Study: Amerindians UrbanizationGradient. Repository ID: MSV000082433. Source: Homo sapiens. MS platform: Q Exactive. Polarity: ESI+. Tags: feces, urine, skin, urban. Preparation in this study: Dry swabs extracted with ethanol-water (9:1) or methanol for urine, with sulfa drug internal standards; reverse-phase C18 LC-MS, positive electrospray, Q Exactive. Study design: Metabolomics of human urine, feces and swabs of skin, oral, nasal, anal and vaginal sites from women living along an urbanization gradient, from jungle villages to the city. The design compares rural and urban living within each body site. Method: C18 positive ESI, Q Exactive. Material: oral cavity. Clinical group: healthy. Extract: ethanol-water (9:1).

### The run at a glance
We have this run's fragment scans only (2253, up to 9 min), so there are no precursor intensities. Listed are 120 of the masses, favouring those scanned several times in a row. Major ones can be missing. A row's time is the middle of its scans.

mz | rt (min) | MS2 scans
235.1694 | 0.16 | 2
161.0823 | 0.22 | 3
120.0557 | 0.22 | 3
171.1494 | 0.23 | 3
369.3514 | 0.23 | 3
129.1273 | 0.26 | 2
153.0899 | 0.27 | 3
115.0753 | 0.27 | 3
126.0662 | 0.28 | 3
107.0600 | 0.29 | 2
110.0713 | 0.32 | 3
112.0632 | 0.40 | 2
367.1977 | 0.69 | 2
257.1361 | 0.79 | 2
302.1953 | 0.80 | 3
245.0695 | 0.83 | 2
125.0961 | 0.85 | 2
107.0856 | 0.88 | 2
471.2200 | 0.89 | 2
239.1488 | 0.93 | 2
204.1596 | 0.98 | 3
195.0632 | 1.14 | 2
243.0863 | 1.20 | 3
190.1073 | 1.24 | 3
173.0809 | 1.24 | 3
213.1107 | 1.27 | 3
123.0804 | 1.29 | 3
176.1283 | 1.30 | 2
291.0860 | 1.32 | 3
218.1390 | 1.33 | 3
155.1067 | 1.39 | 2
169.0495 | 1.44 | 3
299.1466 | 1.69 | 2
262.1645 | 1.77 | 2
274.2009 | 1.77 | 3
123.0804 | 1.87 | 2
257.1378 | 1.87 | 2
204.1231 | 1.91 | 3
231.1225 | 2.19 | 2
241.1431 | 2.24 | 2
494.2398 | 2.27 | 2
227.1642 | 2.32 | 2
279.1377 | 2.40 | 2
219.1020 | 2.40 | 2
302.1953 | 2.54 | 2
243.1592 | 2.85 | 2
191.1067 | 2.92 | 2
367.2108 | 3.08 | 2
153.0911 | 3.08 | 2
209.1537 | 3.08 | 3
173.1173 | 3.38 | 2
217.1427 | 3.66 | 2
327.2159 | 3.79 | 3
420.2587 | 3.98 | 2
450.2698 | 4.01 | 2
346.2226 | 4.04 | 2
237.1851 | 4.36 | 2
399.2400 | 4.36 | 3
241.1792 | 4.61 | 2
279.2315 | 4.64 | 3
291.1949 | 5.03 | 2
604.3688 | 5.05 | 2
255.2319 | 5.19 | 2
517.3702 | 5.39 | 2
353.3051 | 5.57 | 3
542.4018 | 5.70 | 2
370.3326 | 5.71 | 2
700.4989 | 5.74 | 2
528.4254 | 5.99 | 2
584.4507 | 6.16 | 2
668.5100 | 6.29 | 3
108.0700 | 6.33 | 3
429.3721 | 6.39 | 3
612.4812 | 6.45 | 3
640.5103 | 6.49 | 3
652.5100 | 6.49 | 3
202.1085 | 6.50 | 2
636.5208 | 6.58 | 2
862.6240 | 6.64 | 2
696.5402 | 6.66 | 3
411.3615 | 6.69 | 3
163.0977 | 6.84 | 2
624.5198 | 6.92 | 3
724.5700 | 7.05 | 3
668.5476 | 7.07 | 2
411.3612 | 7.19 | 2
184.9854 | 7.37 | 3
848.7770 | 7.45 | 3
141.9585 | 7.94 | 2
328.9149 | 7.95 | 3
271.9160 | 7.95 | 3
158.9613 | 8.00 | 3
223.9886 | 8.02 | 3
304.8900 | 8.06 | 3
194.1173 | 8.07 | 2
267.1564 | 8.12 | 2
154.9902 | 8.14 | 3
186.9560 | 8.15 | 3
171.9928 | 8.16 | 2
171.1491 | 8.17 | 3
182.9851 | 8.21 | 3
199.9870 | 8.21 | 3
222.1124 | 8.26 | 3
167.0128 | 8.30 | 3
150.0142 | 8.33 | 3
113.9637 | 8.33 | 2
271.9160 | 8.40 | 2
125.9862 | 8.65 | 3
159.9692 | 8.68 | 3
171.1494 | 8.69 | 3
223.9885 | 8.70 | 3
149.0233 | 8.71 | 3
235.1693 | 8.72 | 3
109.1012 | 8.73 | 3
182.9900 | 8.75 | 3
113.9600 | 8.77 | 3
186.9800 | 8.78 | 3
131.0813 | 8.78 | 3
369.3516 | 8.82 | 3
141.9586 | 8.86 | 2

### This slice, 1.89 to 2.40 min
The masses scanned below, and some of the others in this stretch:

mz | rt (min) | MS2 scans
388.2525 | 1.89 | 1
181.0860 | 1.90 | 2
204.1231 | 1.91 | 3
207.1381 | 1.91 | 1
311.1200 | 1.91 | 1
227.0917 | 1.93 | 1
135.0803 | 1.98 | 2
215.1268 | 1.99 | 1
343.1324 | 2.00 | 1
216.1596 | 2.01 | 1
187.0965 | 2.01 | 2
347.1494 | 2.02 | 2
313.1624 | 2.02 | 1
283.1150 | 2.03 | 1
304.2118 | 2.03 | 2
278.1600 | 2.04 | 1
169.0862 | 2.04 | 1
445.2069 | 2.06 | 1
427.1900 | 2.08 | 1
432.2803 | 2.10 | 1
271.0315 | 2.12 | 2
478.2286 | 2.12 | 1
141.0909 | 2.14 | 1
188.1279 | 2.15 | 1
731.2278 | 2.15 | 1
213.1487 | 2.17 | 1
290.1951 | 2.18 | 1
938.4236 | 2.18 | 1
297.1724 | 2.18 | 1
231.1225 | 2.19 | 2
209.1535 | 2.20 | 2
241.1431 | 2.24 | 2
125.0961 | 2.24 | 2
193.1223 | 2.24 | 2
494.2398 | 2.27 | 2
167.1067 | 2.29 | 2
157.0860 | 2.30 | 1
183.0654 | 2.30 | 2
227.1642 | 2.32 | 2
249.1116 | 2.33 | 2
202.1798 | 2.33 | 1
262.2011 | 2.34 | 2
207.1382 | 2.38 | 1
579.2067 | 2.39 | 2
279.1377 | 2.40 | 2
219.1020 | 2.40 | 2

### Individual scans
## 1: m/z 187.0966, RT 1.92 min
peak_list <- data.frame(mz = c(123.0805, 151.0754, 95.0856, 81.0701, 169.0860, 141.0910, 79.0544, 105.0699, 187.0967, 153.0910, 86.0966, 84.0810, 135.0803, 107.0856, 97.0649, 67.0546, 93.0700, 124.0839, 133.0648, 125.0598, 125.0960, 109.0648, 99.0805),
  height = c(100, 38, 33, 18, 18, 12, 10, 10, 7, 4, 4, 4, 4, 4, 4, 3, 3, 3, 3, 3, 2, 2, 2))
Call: Composition C9H15O4+; not identified further.
Annotated peaks:
  79.0544 C6H7+ loss of C3H8O4
  81.0701 C6H9+ loss of C3H6O4
  95.0856 C7H11+ loss of C2H4O4
  105.0699 C8H9+
  141.0910 C8H13O2+ loss of CH2O2
  151.0754 C9H11O2+ loss of 2 H2O
  169.0860 C9H13O3+ loss of H2O
  187.0967 C9H15O4+ precursor

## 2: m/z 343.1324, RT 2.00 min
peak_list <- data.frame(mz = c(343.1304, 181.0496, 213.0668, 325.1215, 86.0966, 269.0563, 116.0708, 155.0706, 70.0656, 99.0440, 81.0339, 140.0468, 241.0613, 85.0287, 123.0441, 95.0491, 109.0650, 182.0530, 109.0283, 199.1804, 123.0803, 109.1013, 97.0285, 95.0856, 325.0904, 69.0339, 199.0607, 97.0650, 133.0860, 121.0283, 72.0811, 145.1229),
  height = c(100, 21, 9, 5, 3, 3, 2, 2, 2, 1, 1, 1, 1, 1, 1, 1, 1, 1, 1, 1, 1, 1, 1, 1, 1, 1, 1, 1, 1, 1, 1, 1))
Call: Losses from the precursor: H2O to 325.1215. Candidate ion formulas, none certain: C15H23N2O5S+ 0.62. The first would be C15H22N2O5S as [M+H]+. Under C15H23N2O5S+: assigned product ions: 325.1215 C15H21N2O4S+, 181.0496 C9H9O4+, 155.0706 C8H11O3+, 123.0441 C7H7O2+, 116.0708 C5H10NO2+, 109.0650 C7H9O+, 109.0283 C6H5O2+, 99.0440 C5H7O2+, 95.0491 C6H7O+, 86.0966 C5H12N+, 85.0287 C4H5O2+, 81.0339 C5H5O+, 70.0656 C4H8N+.

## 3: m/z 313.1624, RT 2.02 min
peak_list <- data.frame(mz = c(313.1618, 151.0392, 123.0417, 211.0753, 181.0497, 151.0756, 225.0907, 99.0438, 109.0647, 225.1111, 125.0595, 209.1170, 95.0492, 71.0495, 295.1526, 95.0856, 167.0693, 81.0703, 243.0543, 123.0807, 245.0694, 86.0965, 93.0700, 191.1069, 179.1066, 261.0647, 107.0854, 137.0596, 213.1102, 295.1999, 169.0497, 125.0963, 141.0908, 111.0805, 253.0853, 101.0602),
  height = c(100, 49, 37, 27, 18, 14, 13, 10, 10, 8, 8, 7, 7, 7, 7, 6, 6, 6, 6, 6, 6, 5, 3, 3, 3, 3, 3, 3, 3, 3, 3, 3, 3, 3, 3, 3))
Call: Losses from the precursor: H2O to 295.1526. Low-mass fragments fit 111.0805 C7H11O+, 107.0854 C8H11+, 101.0602 C5H9O2+, 95.0856 C7H11+, 95.0492 C6H7O+, 93.0700 C7H9+, 86.0965 C5H12N+, 81.0703 C6H9+, 71.0495 C4H7O+.

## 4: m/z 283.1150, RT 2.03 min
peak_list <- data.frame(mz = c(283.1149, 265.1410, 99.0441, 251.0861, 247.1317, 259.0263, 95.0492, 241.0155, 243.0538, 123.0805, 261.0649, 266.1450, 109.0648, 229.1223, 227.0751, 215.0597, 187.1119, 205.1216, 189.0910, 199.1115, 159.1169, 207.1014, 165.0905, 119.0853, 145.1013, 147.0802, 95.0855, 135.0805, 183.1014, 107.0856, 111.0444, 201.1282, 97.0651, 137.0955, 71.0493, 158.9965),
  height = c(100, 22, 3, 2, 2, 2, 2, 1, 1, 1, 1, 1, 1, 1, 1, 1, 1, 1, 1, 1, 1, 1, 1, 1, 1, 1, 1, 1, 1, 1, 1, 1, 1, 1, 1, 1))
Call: Composition C12H20NaO6+; not identified further. This ion alone may not settle the call.

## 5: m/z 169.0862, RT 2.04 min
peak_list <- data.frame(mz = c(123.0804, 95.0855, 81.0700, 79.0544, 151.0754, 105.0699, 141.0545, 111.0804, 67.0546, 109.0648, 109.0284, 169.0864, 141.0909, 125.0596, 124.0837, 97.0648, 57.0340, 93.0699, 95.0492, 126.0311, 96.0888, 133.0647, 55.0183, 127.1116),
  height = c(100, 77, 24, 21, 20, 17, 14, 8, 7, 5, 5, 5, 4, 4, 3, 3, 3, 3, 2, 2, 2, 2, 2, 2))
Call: Level 3: related to the [M+H]+ ion of Terrein, CCCC1CC(=O)C(=O)C1=O, with +CH2 (+14.0157 Da). So [M+H]+ of C9H12O3. Likely change: one more CH2 (methylated form or homolog). Treat the relationship as a lead only.
Annotated peaks:
  55.0183 C3H3O+ loss of C6H10O2
  57.0340 C3H5O+ loss of C6H8O2
  67.0546 C5H7+ loss of C4H6O3
  79.0544 C6H7+ loss of C3H6O3
  81.0700 C6H9+ loss of C3H4O3
  93.0699 C7H9+ loss of C2H4O3
  95.0492 C6H7O+ loss of C3H6O2
  95.0855 C7H11+ loss of C2H2O3
  97.0648 C6H9O+ loss of C3H4O2
  105.0699 C8H9+ loss of CH2O2 + H2O
  109.0284 C6H5O2+ loss of C3H8O
  109.0648 C7H9O+ loss of C2H4O2
  111.0804 C7H11O+ loss of C2H2O2
  125.0596 C7H9O2+ loss of C2H4O
  133.0647 C9H9O+ loss of 2 H2O
  141.0909 C8H13O2+ loss of CO
  151.0754 C9H11O2+ loss of H2O
  169.0864 C9H13O3+ precursor

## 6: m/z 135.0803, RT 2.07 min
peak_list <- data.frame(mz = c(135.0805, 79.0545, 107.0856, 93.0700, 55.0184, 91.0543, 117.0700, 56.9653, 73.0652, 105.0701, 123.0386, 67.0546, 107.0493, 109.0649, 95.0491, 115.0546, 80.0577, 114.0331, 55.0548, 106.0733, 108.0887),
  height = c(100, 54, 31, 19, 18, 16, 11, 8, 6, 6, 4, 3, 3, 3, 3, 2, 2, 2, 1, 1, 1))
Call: Composition C9H11O+; not identified further.
Annotated peaks:
  55.0184 C3H3O+ loss of C6H8
  67.0546 C5H7+ loss of C4H4O
  79.0545 C6H7+ loss of C3H4O
  91.0543 C7H7+ loss of C2H4O
  93.0700 C7H9+ loss of C2H2O
  95.0491 C6H7O+ loss of C3H4
  105.0701 C8H9+ loss of CH2O
  107.0493 C7H7O+ loss of C2H4
  107.0856 C8H11+ loss of CO
  109.0649 C7H9O+ loss of C2H2
  117.0700 C9H9+ loss of H2O
  135.0805 C9H11O+ precursor

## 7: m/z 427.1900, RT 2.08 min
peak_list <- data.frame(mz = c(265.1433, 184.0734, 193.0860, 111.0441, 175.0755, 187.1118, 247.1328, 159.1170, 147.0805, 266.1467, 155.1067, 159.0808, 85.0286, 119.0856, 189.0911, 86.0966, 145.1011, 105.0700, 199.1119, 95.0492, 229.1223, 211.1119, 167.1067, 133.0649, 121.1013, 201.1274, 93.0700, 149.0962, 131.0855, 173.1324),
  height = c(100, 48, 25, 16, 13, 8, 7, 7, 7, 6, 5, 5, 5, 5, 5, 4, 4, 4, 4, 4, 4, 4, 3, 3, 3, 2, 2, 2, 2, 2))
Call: Candidate ion formulas, none certain: C28H27O4+ 0.65; C20H31N2O6S+ 0.35. Under C28H27O4+: fragments: 247.1328 C15H19O3+, 229.1223 C15H17O2+, 199.1119 C14H15O+, 193.0860 C11H13O3+, 189.0911 C12H13O2+, 187.1118 C13H15O+, 175.0755 C11H11O2+, 159.1170 C12H15+, 159.0808 C11H11O+, 155.1067 C9H15O2+, 147.0805 C10H11O+, 145.1011 C11H13+, 119.0856 C9H11+, 111.0441 C6H7O2+, 105.0700 C8H9+, 95.0492 C6H7O+, 85.0286 C4H5O2+.

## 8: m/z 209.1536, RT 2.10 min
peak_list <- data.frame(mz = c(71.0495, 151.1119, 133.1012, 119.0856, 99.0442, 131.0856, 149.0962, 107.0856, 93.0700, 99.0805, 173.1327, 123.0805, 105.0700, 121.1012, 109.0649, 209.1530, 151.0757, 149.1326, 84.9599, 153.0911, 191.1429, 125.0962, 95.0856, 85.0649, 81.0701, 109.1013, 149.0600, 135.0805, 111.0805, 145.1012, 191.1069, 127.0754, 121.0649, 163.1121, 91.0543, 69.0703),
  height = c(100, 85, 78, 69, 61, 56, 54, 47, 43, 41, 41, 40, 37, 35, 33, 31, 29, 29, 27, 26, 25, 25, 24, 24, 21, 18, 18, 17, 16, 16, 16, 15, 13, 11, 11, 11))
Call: Composition C13H21O2+; not identified further.
Annotated peaks:
  69.0703 C5H9+ loss of C8H12O2
  71.0495 C4H7O+ loss of C9H14O
  81.0701 C6H9+ loss of C7H12O2
  85.0649 C5H9O+ loss of C8H12O
  91.0543 C7H7+ loss of C6H14O2
  93.0700 C7H9+ loss of C6H12O2
  95.0856 C7H11+ loss of C6H10O2
  99.0442 C5H7O2+ loss of C8H14
  99.0805 C6H11O+ loss of C7H10O
  105.0700 C8H9+ loss of C5H12O2
  107.0856 C8H11+ loss of C5H10O2
  109.0649 C7H9O+ loss of C6H12O
  109.1013 C8H13+ loss of C5H8O2
  111.0805 C7H11O+ loss of C6H10O
  119.0856 C9H11+ loss of C4H10O2
  121.0649 C8H9O+ loss of C5H12O
  127.0754 C7H11O2+ loss of C6H10
  131.0856 C10H11+
  135.0805 C9H11O+ loss of C4H10O
  145.1012 C11H13+
  149.0962 C10H13O+ loss of C3H8O
  149.1326 C11H17+ loss of C2H4O2
  151.0757 C9H11O2+ loss of C4H10
  151.1119 C10H15O+ loss of C3H6O
  153.0911 C9H13O2+ loss of C4H8
  163.1121 C11H15O+ loss of C2H6O
  173.1327 C13H17+ loss of 2 H2O
  191.1429 C13H19O+ loss of H2O
  209.1530 C13H21O2+ precursor

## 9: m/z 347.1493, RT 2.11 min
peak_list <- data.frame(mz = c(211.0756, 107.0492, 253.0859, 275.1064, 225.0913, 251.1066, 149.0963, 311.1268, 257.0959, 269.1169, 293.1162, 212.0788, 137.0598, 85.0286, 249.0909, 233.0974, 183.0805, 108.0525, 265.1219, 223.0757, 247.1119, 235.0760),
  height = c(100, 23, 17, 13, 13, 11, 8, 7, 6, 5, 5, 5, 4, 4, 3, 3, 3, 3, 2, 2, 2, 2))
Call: [M+H]+ of C19H22O6; a weak lead is Oc1ccc2cc1-c1cc(ccc1O)CC(O)C(O)CC(O)C(O)C2 or something close to it.
Ranked candidates for C19H22O6 [M+H]+:
  0.35 Oc1ccc2cc1-c1cc(ccc1O)CC(O)C(O)CC(O)C(O)C2
  0.10 Oc1ccc2cc1-c1cc(ccc1O)CC(O)C(O)C(O)CC(O)C2
  0.55 other
Annotated peaks:
  107.0492 C7H7O+
  137.0598 C8H9O2+
  149.0963 C10H13O+ loss of C9H10O5
  211.0756 C14H11O2+ loss of C5H12O4
  225.0913 C15H13O2+ loss of C4H10O4
  251.1066 C17H15O2+
  253.0859 C16H13O3+
  257.0959 C19H13O+
  269.1169 C17H17O3+ loss of C2H6O3
  275.1064 C19H15O2+
  293.1162 C19H17O3+ loss of 3 H2O
  311.1268 C19H19O4+ loss of 2 H2O

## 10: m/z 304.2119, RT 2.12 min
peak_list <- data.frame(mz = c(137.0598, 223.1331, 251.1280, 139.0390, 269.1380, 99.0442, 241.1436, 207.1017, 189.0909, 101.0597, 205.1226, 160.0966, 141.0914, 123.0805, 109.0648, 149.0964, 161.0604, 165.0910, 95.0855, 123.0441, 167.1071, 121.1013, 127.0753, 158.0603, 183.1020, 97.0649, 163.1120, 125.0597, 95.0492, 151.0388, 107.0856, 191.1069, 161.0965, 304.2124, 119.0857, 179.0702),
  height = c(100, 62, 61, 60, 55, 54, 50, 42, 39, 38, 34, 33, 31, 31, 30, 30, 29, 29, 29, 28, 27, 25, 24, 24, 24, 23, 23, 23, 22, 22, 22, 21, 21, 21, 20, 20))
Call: Composition C15H30NO5+; not identified further. This ion alone may not settle the call.
Annotated peaks:
  95.0492 C6H7O+
  95.0855 C7H11+
  97.0649 C6H9O+
  99.0442 C5H7O2+
  101.0597 C5H9O2+
  107.0856 C8H11+
  109.0648 C7H9O+
  119.0857 C9H11+
  123.0441 C7H7O2+
  125.0597 C7H9O2+
  127.0753 C7H11O2+ loss of C8H19NO3
  137.0598 C8H9O2+
  139.0390 C7H7O3+
  141.0914 C8H13O2+ loss of C7H17NO3
  149.0964 C10H13O+
  151.0388 C8H7O3+
  160.0966 C7H14NO3+ loss of C8H16O2
  161.0604 C10H9O2+
  161.0965 C11H13O+
  163.1120 C11H15O+
  165.0910 C10H13O2+
  167.1071 C10H15O2+
  191.1069 C12H15O2+
  205.1226 C13H17O2+
  223.1331 C13H19O3+
  241.1436 C13H21O4+
  304.2124 C15H30NO5+ precursor

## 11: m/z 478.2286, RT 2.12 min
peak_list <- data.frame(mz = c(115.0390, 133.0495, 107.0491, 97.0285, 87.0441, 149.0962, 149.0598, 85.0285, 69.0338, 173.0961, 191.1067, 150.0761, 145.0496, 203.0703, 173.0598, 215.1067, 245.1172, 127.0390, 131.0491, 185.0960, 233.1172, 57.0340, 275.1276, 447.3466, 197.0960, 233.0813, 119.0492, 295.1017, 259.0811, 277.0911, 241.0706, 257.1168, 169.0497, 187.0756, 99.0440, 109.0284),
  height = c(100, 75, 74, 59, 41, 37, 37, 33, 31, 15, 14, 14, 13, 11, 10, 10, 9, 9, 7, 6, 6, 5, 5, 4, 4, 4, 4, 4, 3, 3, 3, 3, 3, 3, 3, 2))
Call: Level 2: C21H32O11 | [M+NH4]+ | CC(CCc1ccc(O)cc1)OC1OC(COC2OCC(O)(CO)C2O)C(O)C(O)C1O No standard was run, so an isomer is possible. Belongs to Lipids and lipid-like molecules / Fatty Acyls.
Annotated peaks:
  57.0340 C3H5O+
  69.0338 C4H5O+
  85.0285 C4H5O2+
  87.0441 C4H7O2+
  97.0285 C5H5O2+
  99.0440 C5H7O2+
  107.0491 C7H7O+
  109.0284 C6H5O2+
  115.0390 C5H7O3+
  119.0492 C8H7O+
  127.0390 C6H7O3+
  131.0491 C9H7O+
  133.0495 C5H9O4+
  145.0496 C6H9O4+
  149.0598 C9H9O2+
  149.0962 C10H13O+
  150.0761 C5H12NO4+
  169.0497 C8H9O4+
  173.0598 C11H9O2+
  173.0961 C12H13O+
  185.0960 C13H13O+
  187.0756 C12H11O2+
  191.1067 C12H15O2+
  197.0960 C14H13O+
  203.0703 C12H11O3+
  215.1067 C14H15O2+
  233.0813 C13H13O4+
  233.1172 C14H17O3+
  245.1172 C15H17O3+

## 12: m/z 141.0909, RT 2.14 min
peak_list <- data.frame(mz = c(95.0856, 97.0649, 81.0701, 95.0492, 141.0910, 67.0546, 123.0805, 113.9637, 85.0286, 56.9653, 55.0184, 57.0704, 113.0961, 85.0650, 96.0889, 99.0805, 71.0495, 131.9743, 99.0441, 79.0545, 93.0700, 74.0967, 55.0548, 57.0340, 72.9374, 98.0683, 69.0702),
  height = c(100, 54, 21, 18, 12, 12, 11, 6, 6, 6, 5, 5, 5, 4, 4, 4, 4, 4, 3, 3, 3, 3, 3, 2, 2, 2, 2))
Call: Composition C8H13O2+; not identified further.
Annotated peaks:
  55.0184 C3H3O+ loss of C5H10O
  57.0704 C4H9+ loss of C4H4O2
  67.0546 C5H7+ loss of C3H6O2
  81.0701 C6H9+ loss of C2H4O2
  85.0286 C4H5O2+ loss of C4H8
  85.0650 C5H9O+ loss of C3H4O
  95.0492 C6H7O+ loss of C2H6O
  95.0856 C7H11+ loss of CH2O2
  97.0649 C6H9O+ loss of C2H4O
  113.0961 C7H13O+ loss of CO
  141.0910 C8H13O2+ precursor

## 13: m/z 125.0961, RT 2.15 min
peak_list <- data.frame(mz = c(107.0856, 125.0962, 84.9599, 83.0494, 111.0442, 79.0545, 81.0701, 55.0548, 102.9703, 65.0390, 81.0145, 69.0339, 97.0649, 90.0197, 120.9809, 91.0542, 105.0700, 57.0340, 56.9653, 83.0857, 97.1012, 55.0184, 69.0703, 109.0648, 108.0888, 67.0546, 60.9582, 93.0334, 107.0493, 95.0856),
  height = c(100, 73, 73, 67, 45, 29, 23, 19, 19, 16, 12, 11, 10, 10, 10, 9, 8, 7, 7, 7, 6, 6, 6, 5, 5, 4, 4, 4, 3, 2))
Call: Composition C8H13O+; not identified further. May be an in-source fragment.
Annotated peaks:
  55.0184 C3H3O+ loss of C5H10
  55.0548 C4H7+ loss of C4H6O
  57.0340 C3H5O+ loss of C5H8
  65.0390 C5H5+ loss of C3H8O
  67.0546 C5H7+ loss of C3H6O
  69.0339 C4H5O+ loss of C4H8
  69.0703 C5H9+ loss of C3H4O
  79.0545 C6H7+ loss of C2H6O
  81.0701 C6H9+ loss of C2H4O
  83.0494 C5H7O+ loss of C3H6
  83.0857 C6H11+ loss of C2H2O
  91.0542 C7H7+
  97.0649 C6H9O+ loss of C2H4
  97.1012 C7H13+ loss of CO
  107.0856 C8H11+ loss of H2O
  109.0648 C7H9O+ loss of CH4

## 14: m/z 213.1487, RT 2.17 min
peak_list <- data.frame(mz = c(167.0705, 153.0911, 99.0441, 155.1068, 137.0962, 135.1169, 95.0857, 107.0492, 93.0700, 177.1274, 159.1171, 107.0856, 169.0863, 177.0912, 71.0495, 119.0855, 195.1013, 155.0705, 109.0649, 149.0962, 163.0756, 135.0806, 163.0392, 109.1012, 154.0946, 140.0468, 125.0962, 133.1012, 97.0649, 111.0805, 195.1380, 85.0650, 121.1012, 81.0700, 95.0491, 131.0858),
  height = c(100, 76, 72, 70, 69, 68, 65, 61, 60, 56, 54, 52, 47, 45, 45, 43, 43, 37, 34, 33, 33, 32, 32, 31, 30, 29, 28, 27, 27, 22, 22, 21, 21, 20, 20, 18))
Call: C12H21O3+; most likely C12H20O3 as [M+H]+. No structure assigned.
Annotated peaks:
  71.0495 C4H7O+ loss of C8H14O2
  81.0700 C6H9+ loss of C6H12O3
  85.0650 C5H9O+ loss of C7H12O2
  93.0700 C7H9+ loss of C5H12O3
  95.0491 C6H7O+ loss of C6H14O2
  95.0857 C7H11+ loss of C5H10O3
  97.0649 C6H9O+ loss of C6H12O2
  99.0441 C5H7O2+ loss of C7H14O
  107.0492 C7H7O+
  107.0856 C8H11+ loss of C4H10O3
  109.0649 C7H9O+ loss of C5H12O2
  109.1012 C8H13+ loss of C4H8O3
  111.0805 C7H11O+ loss of C5H10O2
  119.0855 C9H11+
  131.0858 C10H11+
  135.0806 C9H11O+
  135.1169 C10H15+ loss of C2H6O3
  137.0962 C9H13O+ loss of C3H8O2
  149.0962 C10H13O+
  153.0911 C9H13O2+ loss of C3H8O
  155.0705 C8H11O3+ loss of C4H10
  155.1068 C9H15O2+ loss of C3H6O
  159.1171 C12H15+ loss of 3 H2O
  169.0863 C9H13O3+ loss of C3H8
  177.1274 C12H17O+ loss of 2 H2O
  195.1380 C12H19O2+ loss of H2O

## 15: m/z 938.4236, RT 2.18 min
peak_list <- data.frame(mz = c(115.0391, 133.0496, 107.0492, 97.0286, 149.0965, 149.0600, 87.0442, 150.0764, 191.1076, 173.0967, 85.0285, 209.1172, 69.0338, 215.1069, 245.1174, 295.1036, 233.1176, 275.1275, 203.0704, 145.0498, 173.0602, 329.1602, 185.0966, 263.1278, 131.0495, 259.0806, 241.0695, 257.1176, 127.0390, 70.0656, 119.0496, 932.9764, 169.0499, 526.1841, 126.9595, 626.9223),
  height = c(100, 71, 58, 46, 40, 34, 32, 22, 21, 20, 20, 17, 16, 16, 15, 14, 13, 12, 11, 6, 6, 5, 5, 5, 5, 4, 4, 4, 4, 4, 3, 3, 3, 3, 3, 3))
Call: Elutes with scan 11, and together they fit one molecule, C21H32O11, as [M+NH4]+ there and [2M+NH4]+ here. The ion is then C42H68NO22+.
Annotated peaks:
  69.0338 C4H5O+
  85.0285 C4H5O2+
  87.0442 C4H7O2+
  97.0286 C5H5O2+
  107.0492 C7H7O+
  115.0391 C5H7O3+
  131.0495 C9H7O+
  133.0496 C5H9O4+
  145.0498 C6H9O4+
  149.0600 C9H9O2+
  149.0965 C10H13O+
  150.0764 C5H12NO4+
  173.0602 C11H9O2+
  173.0967 C12H13O+
  185.0966 C13H13O+
  191.1076 C12H15O2+
  203.0704 C12H11O3+
  209.1172 C12H17O3+
  215.1069 C14H15O2+
  233.1176 C14H17O3+
  245.1174 C15H17O3+
  257.1176 C16H17O3+
  259.0806 C11H15O7+
  263.1278 C15H19O4+
  275.1275 C16H19O4+
  295.1036 C11H19O9+
  329.1602 C16H25O7+

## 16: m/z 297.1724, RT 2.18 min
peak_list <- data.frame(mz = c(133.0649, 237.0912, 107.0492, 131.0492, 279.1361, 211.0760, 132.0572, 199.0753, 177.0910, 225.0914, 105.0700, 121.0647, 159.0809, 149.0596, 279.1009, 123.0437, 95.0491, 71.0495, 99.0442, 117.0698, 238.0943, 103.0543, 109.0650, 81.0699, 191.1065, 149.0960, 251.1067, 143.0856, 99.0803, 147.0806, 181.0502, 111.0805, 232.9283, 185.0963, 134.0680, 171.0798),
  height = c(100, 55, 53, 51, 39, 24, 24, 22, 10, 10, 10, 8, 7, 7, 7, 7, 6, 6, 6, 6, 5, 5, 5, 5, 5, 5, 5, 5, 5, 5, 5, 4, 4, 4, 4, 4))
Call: Low-mass fragments fit 117.0698 C9H9+, 109.0650 C7H9O+, 107.0492 C7H7O+, 105.0700 C8H9+, 103.0543 C8H7+, 81.0699 C6H9+, 71.0495 C4H7O+. Candidate ion formulas, none certain: C16H26ClN2O+ 0.13.

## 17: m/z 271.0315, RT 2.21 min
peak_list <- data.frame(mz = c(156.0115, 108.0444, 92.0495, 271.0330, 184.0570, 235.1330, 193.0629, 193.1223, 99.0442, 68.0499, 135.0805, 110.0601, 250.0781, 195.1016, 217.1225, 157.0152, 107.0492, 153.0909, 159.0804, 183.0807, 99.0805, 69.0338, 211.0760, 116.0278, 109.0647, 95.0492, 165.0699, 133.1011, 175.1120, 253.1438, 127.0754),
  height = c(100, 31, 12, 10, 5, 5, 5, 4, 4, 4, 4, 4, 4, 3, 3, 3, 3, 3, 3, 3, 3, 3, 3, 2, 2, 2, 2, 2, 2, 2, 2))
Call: sulfamethizole, Cc1nnc(NS(=O)(=O)c2ccc(N)cc2)s1; C9H10N4O2S2, [M+H]+. No standard was run. Likely class: Benzene and substituted derivatives.
Ranked candidates for C9H10N4O2S2 [M+H]+:
  0.93 sulfamethizole, Cc1nnc(NS(=O)(=O)c2ccc(N)cc2)s1
  0.07 other
Annotated peaks:
  92.0495 C6H6N+ (piece *c1ccc(N)cc1)
  99.0442 C5H7O2+ loss of C4H4N4S2
  108.0444 C6H6NO+ loss of C3H5N3OS2
  156.0115 C6H6NO2S+ (piece *S(=O)(=O)c1ccc(N)cc1)
  271.0330 C9H11N4O2S2+ precursor

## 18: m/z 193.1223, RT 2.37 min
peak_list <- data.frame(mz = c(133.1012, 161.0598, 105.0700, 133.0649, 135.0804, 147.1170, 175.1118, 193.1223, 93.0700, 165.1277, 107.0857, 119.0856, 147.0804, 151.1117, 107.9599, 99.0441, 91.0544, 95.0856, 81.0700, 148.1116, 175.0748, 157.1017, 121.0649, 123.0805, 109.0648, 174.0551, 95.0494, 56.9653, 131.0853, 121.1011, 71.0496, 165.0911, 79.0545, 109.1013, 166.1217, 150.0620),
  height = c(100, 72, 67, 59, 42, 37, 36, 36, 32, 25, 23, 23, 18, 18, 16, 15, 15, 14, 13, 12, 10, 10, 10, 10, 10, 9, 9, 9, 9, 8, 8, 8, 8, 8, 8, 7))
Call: Composition C12H17O2+; not identified further.
Ranked candidates for C12H18O3 [M+H-H2O]+:
  0.11 Jasmonic acid, CCC=CCC1C(=O)CCC1CC(=O)O
  0.89 other
Annotated peaks:
  71.0496 C4H7O+ loss of C8H10O
  79.0545 C6H7+ loss of C6H10O2
  81.0700 C6H9+ loss of C6H8O2
  91.0544 C7H7+ loss of C5H10O2
  93.0700 C7H9+ loss of C5H8O2
  95.0494 C6H7O+ loss of C6H10O
  95.0856 C7H11+ loss of C5H6O2
  99.0441 C5H7O2+ loss of C7H10
  105.0700 C8H9+ loss of C4H8O2
  107.0857 C8H11+ loss of C4H6O2
  109.0648 C7H9O+ loss of C5H8O
  109.1013 C8H13+ loss of C4H4O2
  119.0856 C9H11+ loss of C3H6O2
  121.0649 C8H9O+ loss of C4H8O
  131.0853 C10H11+ loss of C2H6O2
  133.0649 C9H9O+ loss of C3H8O
  135.0804 C9H11O+ loss of C3H6O
  147.0804 C10H11O+ loss of C2H6O
  147.1170 C11H15+ loss of CH2O2
  151.1117 C10H15O+ loss of C2H2O
  157.1017 C12H13+ loss of 2 H2O
  165.0911 C10H13O2+ loss of C2H4
  165.1277 C11H17O+ loss of CO
  175.1118 C12H15O+ loss of H2O
  193.1223 C12H17O2+ precursor

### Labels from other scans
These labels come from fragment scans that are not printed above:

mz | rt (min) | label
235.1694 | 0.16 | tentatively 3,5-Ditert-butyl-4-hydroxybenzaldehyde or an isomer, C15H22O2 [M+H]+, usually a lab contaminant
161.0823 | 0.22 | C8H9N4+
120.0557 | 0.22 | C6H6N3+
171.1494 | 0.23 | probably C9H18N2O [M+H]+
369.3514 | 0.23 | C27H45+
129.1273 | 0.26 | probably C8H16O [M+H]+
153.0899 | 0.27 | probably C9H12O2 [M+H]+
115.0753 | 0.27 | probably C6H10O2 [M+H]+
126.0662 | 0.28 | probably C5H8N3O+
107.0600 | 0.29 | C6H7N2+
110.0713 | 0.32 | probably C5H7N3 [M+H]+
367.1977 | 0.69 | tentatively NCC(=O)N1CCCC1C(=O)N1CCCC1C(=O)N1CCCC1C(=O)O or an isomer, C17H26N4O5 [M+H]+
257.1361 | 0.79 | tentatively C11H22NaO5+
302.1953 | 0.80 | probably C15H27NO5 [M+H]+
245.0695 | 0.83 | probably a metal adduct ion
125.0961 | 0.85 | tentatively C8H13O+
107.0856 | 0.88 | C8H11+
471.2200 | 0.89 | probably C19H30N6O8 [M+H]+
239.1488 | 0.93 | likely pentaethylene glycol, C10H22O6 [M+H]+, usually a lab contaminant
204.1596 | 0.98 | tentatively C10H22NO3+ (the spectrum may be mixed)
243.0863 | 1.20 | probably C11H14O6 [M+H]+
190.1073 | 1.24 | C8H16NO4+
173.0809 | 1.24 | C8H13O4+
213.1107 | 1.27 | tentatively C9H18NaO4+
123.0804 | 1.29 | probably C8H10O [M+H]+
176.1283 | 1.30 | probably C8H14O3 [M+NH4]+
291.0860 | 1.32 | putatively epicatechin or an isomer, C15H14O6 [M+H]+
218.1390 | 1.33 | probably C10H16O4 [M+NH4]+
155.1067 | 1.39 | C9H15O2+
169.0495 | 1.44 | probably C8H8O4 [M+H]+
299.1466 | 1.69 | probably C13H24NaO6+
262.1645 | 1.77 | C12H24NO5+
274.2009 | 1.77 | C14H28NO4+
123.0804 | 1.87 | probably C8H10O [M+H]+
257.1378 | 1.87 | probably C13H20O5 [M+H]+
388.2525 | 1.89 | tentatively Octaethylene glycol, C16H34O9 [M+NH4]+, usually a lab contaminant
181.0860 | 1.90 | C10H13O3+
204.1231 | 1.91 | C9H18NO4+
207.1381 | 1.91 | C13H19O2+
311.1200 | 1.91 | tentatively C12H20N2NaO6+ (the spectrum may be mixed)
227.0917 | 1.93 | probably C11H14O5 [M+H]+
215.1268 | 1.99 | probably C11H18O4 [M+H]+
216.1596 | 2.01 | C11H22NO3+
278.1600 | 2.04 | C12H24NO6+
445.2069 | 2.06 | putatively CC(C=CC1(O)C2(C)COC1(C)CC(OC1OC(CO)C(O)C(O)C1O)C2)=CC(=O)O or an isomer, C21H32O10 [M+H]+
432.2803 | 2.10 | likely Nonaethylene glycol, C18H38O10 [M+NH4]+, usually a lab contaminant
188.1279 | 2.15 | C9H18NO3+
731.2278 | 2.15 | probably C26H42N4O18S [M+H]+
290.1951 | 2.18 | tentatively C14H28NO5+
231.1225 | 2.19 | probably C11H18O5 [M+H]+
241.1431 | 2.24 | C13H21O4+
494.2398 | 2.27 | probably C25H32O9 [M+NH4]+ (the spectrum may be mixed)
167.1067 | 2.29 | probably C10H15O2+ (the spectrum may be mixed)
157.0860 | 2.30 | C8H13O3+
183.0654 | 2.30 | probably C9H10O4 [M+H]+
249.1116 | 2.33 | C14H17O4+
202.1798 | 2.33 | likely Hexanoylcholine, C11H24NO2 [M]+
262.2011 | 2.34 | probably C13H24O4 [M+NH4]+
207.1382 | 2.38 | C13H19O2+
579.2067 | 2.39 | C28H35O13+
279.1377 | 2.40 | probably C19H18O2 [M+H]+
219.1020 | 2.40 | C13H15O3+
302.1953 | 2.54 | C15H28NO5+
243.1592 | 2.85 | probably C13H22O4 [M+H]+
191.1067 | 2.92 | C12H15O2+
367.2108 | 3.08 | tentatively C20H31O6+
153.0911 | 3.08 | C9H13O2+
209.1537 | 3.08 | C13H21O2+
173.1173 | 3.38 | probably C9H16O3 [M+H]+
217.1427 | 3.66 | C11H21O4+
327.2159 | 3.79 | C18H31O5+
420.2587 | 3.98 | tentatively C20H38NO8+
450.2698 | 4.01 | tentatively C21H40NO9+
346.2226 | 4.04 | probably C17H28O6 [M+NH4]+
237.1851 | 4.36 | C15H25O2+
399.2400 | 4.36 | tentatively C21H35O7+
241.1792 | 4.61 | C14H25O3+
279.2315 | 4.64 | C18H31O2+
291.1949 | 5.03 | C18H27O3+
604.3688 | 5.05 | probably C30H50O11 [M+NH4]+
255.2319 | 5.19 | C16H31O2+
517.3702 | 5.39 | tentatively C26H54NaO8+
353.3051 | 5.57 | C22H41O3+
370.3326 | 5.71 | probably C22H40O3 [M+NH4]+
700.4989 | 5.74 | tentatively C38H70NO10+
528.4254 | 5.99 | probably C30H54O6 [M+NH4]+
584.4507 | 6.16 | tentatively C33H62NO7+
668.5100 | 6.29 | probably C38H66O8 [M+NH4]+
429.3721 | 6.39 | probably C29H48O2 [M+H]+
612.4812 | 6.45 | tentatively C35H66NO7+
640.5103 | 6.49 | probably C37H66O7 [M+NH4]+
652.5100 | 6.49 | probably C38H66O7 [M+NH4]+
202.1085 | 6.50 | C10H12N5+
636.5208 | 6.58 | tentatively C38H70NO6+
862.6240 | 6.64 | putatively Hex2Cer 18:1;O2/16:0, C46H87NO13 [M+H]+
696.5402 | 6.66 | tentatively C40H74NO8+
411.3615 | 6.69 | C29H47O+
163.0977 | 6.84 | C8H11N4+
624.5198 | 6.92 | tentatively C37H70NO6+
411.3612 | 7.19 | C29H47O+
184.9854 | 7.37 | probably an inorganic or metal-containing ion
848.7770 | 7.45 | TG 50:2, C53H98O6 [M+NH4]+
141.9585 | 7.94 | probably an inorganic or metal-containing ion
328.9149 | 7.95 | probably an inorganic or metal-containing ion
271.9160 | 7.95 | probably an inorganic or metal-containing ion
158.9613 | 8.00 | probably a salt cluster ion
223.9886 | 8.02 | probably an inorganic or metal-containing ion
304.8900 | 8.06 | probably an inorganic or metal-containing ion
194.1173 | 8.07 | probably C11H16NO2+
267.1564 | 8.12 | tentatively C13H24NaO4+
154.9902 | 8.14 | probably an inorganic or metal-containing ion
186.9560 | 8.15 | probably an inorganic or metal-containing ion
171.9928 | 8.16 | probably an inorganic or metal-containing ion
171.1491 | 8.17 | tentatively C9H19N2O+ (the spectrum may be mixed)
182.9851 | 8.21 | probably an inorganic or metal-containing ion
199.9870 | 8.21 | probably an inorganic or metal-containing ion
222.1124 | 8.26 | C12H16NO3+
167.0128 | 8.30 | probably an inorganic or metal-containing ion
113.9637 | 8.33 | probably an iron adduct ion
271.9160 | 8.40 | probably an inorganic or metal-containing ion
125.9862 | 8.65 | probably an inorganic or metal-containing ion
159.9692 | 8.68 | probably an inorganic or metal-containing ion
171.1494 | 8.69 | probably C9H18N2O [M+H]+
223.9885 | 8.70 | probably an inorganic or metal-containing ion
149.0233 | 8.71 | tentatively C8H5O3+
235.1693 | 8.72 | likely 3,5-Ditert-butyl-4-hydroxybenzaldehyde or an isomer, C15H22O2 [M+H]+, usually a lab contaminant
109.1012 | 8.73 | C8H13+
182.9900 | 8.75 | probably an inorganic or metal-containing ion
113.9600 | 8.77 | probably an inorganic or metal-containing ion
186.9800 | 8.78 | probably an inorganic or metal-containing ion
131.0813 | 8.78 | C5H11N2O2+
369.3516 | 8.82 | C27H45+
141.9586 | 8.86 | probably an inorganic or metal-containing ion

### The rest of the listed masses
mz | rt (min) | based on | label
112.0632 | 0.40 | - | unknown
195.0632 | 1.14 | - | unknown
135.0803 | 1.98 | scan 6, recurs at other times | C9H11O+ (perhaps background, or a peak's tail)
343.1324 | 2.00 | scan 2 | unknown
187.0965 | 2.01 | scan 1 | C9H15O4+
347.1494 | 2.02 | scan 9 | tentatively Oc1ccc2cc1-c1cc(ccc1O)CC(O)C(O)CC(O)C(O)C2 or an isomer, C19H22O6 [M+H]+
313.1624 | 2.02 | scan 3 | unknown
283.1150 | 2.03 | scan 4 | probably C12H20NaO6+
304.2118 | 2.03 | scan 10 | probably C15H30NO5+
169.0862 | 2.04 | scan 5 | probably C9H12O3 [M+H]+
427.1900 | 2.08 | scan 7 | unknown
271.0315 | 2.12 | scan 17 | sulfamethizole, C9H10N4O2S2 [M+H]+, often an added standard
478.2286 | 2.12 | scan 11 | putatively CC(CCc1ccc(O)cc1)OC1OC(COC2OCC(O)(CO)C2O)C(O)C(O)C1O or an isomer, C21H32O11 [M+NH4]+
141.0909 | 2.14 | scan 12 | C8H13O2+
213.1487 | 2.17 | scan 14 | probably C12H20O3 [M+H]+
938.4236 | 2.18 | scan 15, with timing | probably [2M+NH4]+ of the molecule that gives 478.2286 (C21H32O11)
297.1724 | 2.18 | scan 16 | unknown
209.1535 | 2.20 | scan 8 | C13H21O2+
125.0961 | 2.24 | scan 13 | C8H13O+
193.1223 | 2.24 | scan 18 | C12H17O2+
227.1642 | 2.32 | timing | probably [M+H-H2O]+ of the molecule that gives 262.2011 (C13H24O4)
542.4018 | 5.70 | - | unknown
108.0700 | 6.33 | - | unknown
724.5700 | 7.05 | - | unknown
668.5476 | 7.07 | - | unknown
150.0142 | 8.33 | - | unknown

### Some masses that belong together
- At 2.12 min, 2 masses probably come from one molecule, putatively CC(CCc1ccc(O)cc1)OC1OC(COC2OCC(O)(CO)C2O)C(O)C(O)C1O or an isomer (C21H32O11): 478.2286 [M+NH4]+ and 938.4236 [2M+NH4]+.
- At 2.34 min, 2 masses probably come from one molecule, C13H24O4: 262.2011 [M+NH4]+ and 227.1642 [M+H-H2O]+.